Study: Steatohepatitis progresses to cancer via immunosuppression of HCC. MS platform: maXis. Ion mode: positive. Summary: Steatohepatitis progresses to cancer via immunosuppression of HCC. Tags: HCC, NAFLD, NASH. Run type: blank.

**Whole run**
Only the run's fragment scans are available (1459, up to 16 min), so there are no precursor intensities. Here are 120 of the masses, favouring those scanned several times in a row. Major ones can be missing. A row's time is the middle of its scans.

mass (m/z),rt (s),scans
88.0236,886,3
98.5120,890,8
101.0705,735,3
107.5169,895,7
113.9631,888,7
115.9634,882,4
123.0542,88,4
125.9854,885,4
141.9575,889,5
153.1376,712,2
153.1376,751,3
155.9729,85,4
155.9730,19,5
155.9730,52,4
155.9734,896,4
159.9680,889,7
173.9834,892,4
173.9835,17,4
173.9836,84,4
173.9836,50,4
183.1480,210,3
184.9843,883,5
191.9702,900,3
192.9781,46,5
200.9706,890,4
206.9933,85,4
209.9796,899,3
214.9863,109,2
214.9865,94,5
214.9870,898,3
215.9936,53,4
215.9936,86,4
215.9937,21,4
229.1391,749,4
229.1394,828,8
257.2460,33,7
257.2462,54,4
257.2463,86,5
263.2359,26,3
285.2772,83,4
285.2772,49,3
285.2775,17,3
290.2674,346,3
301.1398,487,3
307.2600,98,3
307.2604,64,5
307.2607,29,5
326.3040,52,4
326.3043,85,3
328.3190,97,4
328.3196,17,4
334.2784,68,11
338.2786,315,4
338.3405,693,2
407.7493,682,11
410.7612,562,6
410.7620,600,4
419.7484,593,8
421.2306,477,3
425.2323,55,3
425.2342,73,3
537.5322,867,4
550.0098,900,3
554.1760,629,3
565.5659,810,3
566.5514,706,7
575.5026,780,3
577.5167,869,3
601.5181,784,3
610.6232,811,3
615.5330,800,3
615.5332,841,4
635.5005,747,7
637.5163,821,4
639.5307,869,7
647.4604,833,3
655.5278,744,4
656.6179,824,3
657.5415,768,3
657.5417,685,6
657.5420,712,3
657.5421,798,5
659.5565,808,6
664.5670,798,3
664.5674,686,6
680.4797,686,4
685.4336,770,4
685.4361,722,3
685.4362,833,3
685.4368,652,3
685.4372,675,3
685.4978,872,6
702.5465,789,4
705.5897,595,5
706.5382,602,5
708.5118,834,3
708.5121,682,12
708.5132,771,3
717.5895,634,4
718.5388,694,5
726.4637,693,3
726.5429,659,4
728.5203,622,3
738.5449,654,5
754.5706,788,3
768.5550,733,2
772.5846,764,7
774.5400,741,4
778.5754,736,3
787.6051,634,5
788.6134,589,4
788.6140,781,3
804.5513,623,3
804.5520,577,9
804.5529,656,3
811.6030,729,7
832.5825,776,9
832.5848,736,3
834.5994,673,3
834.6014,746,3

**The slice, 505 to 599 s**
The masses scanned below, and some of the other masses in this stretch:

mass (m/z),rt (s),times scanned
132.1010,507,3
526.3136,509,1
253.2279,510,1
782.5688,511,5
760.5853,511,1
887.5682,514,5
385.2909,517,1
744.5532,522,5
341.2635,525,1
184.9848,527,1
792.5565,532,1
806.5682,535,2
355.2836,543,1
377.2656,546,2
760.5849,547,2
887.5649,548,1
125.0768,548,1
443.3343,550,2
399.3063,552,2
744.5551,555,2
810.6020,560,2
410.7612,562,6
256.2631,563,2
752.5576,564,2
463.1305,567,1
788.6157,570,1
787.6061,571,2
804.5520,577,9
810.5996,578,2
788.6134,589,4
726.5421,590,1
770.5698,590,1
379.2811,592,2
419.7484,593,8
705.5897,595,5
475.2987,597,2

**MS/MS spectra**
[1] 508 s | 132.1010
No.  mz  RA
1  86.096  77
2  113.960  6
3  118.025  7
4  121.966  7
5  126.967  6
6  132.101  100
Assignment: Ion C6H14NO2+, likely [M+H]+ of C6H13NO2; structure open. (p = 0.97). Likely class: Carboxylic acids and derivatives.
Peak formulas, by exact mass: 86.096 = C5H12N+ loss of CH2O2; 132.101 = C6H14NO2+ precursor
Ranked candidates for C6H13NO2 [M+H]+: Leucine, CC(C)CC(N)C(=O)O: 28%; Isoleucine, CCC(C)C(N)C(=O)O: 7%; other: 65%

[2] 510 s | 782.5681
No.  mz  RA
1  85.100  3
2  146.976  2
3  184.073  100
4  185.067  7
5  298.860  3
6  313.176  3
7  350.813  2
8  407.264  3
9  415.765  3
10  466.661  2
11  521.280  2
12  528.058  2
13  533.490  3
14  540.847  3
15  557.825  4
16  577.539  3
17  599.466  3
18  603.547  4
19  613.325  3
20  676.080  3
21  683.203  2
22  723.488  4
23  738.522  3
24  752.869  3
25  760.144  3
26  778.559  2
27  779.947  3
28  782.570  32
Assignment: Ion formula C42H82NNaO8P+; adduct and structure open. Another ion of the same compound would help confirm this. (p = 0.98)

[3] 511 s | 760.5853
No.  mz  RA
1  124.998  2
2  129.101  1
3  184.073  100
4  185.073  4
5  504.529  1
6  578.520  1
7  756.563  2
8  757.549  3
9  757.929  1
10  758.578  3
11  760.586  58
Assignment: phosphatidylcholine; PC 34:1; C42H82NO8P; [M+H]+.
Peak formulas, by exact mass: 184.073 = C5H15NO4P+; 760.586 = C42H83NO8P+ precursor

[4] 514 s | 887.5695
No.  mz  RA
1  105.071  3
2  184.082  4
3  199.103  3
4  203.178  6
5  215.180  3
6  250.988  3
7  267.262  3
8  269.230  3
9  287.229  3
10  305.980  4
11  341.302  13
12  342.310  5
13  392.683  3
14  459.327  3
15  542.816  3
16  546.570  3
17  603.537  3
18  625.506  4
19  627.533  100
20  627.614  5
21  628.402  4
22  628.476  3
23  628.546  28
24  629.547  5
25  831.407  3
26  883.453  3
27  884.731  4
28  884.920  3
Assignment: Ion C47H84O13P+, likely [M+H]+ of C47H83O13P; structure open. (p = 0.91). Likely class: Glycerophospholipids.
Peak formulas, by exact mass: 203.178 = C15H23+; 341.302 = C21H41O3+; 627.533 = C41H71O4+

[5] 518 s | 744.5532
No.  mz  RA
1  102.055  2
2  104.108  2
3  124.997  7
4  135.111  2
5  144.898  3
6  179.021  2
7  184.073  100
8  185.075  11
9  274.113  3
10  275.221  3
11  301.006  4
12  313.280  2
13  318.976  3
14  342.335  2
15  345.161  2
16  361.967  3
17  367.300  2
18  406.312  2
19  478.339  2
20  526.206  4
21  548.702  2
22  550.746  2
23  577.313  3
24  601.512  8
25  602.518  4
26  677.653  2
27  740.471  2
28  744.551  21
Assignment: Ion formula C41H79NO8P+; adduct and structure open. (p = 0.99). Likely class: Glycerophospholipids.
Peak formulas, by exact mass: 184.073 = C5H15NO4P+; 744.551 = C41H79NO8P+ precursor

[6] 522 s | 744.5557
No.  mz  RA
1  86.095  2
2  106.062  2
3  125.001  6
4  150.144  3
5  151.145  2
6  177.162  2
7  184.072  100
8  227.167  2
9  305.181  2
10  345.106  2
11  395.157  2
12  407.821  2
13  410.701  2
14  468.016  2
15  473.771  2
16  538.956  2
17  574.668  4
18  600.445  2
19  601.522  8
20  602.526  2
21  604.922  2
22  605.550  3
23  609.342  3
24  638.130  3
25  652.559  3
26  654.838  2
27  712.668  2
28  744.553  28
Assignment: Ion formula C41H79NO8P+; adduct and structure open. (p = 1.00).
Peak formulas, by exact mass: 125.001 = C2H6O4P+; 184.072 = C5H15NO4P+; 601.522 = C39H69O4+; 744.553 = C41H79NO8P+ precursor

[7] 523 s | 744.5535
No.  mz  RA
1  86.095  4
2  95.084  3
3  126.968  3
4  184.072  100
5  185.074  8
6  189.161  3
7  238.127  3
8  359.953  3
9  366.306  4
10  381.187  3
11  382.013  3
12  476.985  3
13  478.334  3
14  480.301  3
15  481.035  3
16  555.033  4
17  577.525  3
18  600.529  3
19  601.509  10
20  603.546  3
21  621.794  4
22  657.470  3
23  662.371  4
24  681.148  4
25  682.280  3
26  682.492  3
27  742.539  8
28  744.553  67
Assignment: Ion formula C41H79NO8P+; adduct and structure open. (p = 0.97). Likely class: Glycerophospholipids.
Peak formulas, by exact mass: 86.095 = C5H12N+; 184.072 = C5H15NO4P+; 744.553 = C41H79NO8P+ precursor

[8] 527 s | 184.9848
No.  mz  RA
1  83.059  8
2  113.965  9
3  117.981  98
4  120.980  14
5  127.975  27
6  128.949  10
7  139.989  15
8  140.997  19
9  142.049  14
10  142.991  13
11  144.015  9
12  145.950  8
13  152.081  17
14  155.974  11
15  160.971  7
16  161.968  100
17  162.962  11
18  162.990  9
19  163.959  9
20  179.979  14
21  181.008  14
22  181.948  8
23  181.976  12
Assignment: Likely inorganic or metal-containing ion. This scan alone may not settle the call. (p = 0.78)

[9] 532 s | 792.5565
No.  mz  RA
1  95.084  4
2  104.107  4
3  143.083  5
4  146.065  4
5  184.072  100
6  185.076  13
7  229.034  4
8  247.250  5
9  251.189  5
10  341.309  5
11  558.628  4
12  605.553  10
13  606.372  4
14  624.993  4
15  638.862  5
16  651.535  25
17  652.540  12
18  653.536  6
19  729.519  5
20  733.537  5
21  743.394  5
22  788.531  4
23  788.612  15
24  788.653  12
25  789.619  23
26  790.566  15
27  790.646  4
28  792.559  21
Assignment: Tentative composition C45H79NO8P+. (p = 0.58).
Peak formulas, by exact mass: 104.107 = C5H14NO+; 184.072 = C5H15NO4P+; 605.553 = C39H73O4+ loss of C6H6NO4P; 651.535 = C43H71O4+ loss of C2H8NO4P; 729.519 = C44H74O6P+ loss of CH5NO2; 792.559 = C45H79NO8P+ precursor

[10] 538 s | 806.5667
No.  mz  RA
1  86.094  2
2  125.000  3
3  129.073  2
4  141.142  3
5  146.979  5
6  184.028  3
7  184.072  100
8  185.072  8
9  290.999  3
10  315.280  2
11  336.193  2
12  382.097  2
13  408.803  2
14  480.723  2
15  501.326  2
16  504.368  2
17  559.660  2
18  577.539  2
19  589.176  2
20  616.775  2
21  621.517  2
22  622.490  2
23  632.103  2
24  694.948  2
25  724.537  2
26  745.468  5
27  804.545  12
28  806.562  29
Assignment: Ion C46H81NO8P+, likely [M+H]+ of C46H80NO8P; structure open. (p = 0.90).
Peak formulas, by exact mass: 184.072 = C5H15NO4P+; 806.562 = C46H81NO8P+ precursor

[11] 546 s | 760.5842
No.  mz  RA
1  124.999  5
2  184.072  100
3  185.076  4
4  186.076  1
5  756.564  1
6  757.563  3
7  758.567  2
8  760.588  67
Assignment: phosphatidylcholine; PC 34:1; C42H82NO8P; [M+H]+.
Peak formulas, by exact mass: 124.999 = C2H6O4P+; 184.072 = C5H15NO4P+; 760.588 = C42H83NO8P+ precursor

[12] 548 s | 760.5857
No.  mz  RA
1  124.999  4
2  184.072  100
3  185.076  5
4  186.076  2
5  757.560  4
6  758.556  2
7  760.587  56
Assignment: phosphatidylcholine; PC 34:1; C42H82NO8P; [M+H]+.
Peak formulas, by exact mass: 184.072 = C5H15NO4P+; 760.587 = C42H83NO8P+ precursor

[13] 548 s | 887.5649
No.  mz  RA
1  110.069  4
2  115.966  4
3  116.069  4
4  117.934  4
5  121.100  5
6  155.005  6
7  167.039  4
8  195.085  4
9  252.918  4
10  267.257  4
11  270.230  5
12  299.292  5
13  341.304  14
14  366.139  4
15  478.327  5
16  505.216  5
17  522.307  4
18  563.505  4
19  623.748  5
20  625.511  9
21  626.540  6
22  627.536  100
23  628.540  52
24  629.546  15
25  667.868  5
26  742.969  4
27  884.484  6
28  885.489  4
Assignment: Likely the lipid PI 38:4 (C47H83O13P, [M+H]+). (p = 0.75).
Peak formulas, by exact mass: 121.100 = C9H13+; 195.085 = C7H15O6+; 299.292 = C19H39O2+; 341.304 = C21H41O3+; 505.216 = C23H38O10P+; 563.505 = C36H67O4+; 627.536 = C41H71O4+

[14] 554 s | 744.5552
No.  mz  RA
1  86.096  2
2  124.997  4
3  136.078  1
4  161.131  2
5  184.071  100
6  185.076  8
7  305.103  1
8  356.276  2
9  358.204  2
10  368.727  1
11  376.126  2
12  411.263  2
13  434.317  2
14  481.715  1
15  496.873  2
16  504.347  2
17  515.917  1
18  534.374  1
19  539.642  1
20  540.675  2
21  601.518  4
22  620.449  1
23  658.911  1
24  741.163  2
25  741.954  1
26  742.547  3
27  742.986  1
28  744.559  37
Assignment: Ion formula C41H79NO8P+; adduct and structure open. (p = 1.00).
Peak formulas, by exact mass: 184.071 = C5H15NO4P+; 744.559 = C41H79NO8P+ precursor

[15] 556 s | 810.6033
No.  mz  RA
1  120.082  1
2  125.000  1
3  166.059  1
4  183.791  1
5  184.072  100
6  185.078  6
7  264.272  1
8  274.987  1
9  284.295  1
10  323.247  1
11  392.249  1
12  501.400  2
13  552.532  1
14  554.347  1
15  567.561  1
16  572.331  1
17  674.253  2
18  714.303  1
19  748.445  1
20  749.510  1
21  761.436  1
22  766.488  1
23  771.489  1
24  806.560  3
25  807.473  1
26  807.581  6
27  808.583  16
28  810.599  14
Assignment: Level 3: PC 38:4 | C46H84NO8P | [M+H]+.
Peak formulas, by exact mass: 184.072 = C5H15NO4P+; 810.599 = C46H85NO8P+ precursor

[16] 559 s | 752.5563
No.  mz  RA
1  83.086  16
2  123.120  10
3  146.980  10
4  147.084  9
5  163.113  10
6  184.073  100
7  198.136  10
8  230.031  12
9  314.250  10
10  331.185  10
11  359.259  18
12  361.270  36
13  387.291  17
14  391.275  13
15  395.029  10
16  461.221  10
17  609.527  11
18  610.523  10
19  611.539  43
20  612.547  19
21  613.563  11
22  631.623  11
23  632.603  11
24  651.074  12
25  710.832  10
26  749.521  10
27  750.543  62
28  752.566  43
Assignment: Tentative composition C43H79NO7P+. (p = 0.59). Likely class: Glycerophospholipids.
Peak formulas, by exact mass: 83.086 = C6H11+; 163.113 = C11H15O+; 184.073 = C5H15NO4P+; 314.250 = C21H32NO+; 359.259 = C23H35O3+; 361.270 = C23H37O3+; 387.291 = C25H39O3+; 611.539 = C41H71O3+ loss of C2H8NO4P; 612.547 = C37H75NO3P+ loss of C6H4O4; 632.603 = C41H78NO3+ loss of C2HO4P; 752.566 = C43H79NO7P+ precursor

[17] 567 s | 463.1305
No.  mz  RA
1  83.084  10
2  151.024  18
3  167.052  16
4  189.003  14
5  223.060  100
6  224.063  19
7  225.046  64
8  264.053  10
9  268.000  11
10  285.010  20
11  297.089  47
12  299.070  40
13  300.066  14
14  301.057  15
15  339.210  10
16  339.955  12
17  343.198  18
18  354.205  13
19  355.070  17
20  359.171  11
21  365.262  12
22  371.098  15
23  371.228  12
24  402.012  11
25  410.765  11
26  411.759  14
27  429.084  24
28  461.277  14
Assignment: Likely siloxane background ion. (p = 0.81)

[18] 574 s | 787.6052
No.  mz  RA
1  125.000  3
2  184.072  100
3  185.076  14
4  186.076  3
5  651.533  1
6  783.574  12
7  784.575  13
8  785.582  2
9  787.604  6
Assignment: Tentative composition C44H85NO8P+. (p = 0.87) Likely class: Glycerophospholipids. The selected precursor is its M+1 isotope peak.

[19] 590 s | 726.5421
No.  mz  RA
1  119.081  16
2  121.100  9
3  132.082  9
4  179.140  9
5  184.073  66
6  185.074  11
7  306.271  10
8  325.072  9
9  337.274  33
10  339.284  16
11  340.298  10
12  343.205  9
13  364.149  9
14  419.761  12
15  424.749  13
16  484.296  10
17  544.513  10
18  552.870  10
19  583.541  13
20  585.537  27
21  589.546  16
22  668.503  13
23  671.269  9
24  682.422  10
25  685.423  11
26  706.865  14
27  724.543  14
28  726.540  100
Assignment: Tentative composition C41H77NO7P+. (p = 0.58).
Peak formulas, by exact mass: 121.100 = C9H13+; 132.082 = C9H10N+; 184.073 = C5H15NO4P+; 337.274 = C21H37O3+; 340.298 = C24H38N+; 585.537 = C36H74O3P+ loss of C5H3NO4; 668.503 = C38H71NO6P+ loss of C3H6O; 726.540 = C41H77NO7P+ precursor

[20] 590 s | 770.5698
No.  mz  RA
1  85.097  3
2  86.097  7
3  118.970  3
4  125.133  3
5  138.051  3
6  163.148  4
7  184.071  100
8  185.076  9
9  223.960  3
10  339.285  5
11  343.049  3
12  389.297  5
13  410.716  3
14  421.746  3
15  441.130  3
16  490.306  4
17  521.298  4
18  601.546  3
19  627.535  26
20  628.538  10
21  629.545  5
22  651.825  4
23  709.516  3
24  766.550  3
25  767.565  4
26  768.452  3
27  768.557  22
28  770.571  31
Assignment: Tentative composition C43H81NO8P+. (p = 0.82).
Peak formulas, by exact mass: 86.097 = C5H12N+; 184.071 = C5H15NO4P+; 339.285 = C21H39O3+; 627.535 = C41H71O4+; 770.571 = C43H81NO8P+ precursor

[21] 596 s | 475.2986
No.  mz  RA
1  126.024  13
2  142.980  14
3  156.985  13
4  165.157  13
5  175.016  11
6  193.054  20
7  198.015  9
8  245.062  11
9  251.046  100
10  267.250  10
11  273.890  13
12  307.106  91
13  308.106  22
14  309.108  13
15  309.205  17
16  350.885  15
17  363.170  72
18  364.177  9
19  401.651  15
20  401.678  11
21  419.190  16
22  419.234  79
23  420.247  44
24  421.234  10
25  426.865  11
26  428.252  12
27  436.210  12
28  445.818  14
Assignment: Tentative composition C28H44O4P+. (p = 0.60). Likely class: Organic phosphoric acids and derivatives.
Peak formulas, by exact mass: 251.046 = C12H12O4P+; 307.106 = C16H20O4P+ loss of C12H24; 363.170 = C20H28O4P+ loss of C8H16; 419.234 = C24H36O4P+ loss of C4H8
Ranked candidates for C28H43O4P [M+H]+: CC(C)(C)CC(C)(C)c1ccc(OP(=O)(O)Oc2ccc(C(C)(C)CC(C)(C)C)cc2)cc1: 12%; bis(2,4-ditert-butylphenyl) hydrogen phosphate, CC(C)(C)c1ccc(OP(=O)(O)Oc2ccc(C(C)(C)C)cc2C(C)(C)C)c(C(C)(C)C)c1: 4%; bis(4-octylphenyl) hydrogen phosphate, CCCCCCCCc1ccc(OP(=O)(O)Oc2ccc(CCCCCCCC)cc2)cc1: 3%; other: 81%

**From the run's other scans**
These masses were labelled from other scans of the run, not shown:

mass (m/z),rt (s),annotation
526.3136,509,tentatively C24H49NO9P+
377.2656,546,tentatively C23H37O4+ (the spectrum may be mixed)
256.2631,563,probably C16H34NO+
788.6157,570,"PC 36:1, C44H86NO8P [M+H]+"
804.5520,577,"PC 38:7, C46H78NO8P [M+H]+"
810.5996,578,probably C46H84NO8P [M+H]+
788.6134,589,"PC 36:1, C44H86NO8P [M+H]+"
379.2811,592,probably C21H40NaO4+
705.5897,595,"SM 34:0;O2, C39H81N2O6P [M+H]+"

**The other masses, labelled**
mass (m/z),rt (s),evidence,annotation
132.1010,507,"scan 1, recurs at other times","probably C6H13NO2 [M+H]+ (perhaps background, or a peak's tail)"
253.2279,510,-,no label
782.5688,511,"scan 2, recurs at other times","probably C42H82NNaO8P+ (perhaps background, or a peak's tail)"
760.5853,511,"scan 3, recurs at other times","PC 34:1, C42H82NO8P [M+H]+ (perhaps background, or a peak's tail)"
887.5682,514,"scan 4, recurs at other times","probably C47H83O13P [M+H]+ (perhaps background, or a peak's tail)"
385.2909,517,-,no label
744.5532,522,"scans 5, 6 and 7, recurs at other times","C41H79NO8P+ (perhaps background, or a peak's tail)"
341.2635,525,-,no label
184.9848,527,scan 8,probably an inorganic or metal-containing ion
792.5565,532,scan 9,tentatively C45H79NO8P+
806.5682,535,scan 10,probably C46H80NO8P [M+H]+
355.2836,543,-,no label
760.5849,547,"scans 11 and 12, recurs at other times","PC 34:1, C42H82NO8P [M+H]+ (perhaps background, or a peak's tail)"
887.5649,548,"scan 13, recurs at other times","likely PI 38:4, C47H83O13P [M+H]+ (perhaps background, or a peak's tail)"
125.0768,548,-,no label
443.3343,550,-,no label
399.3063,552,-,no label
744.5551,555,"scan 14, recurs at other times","C41H79NO8P+ (perhaps background, or a peak's tail)"
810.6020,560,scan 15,"PC 38:4, C46H84NO8P [M+H]+"
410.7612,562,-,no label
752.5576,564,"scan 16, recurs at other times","tentatively C43H79NO7P+ (perhaps background, or a peak's tail)"
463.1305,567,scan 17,probably a siloxane background ion
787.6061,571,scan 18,perhaps an isotope peak of C44H85NO8P+
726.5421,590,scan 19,tentatively C41H77NO7P+
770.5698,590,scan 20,tentatively C43H81NO8P+
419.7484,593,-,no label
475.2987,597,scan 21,tentatively C28H44O4P+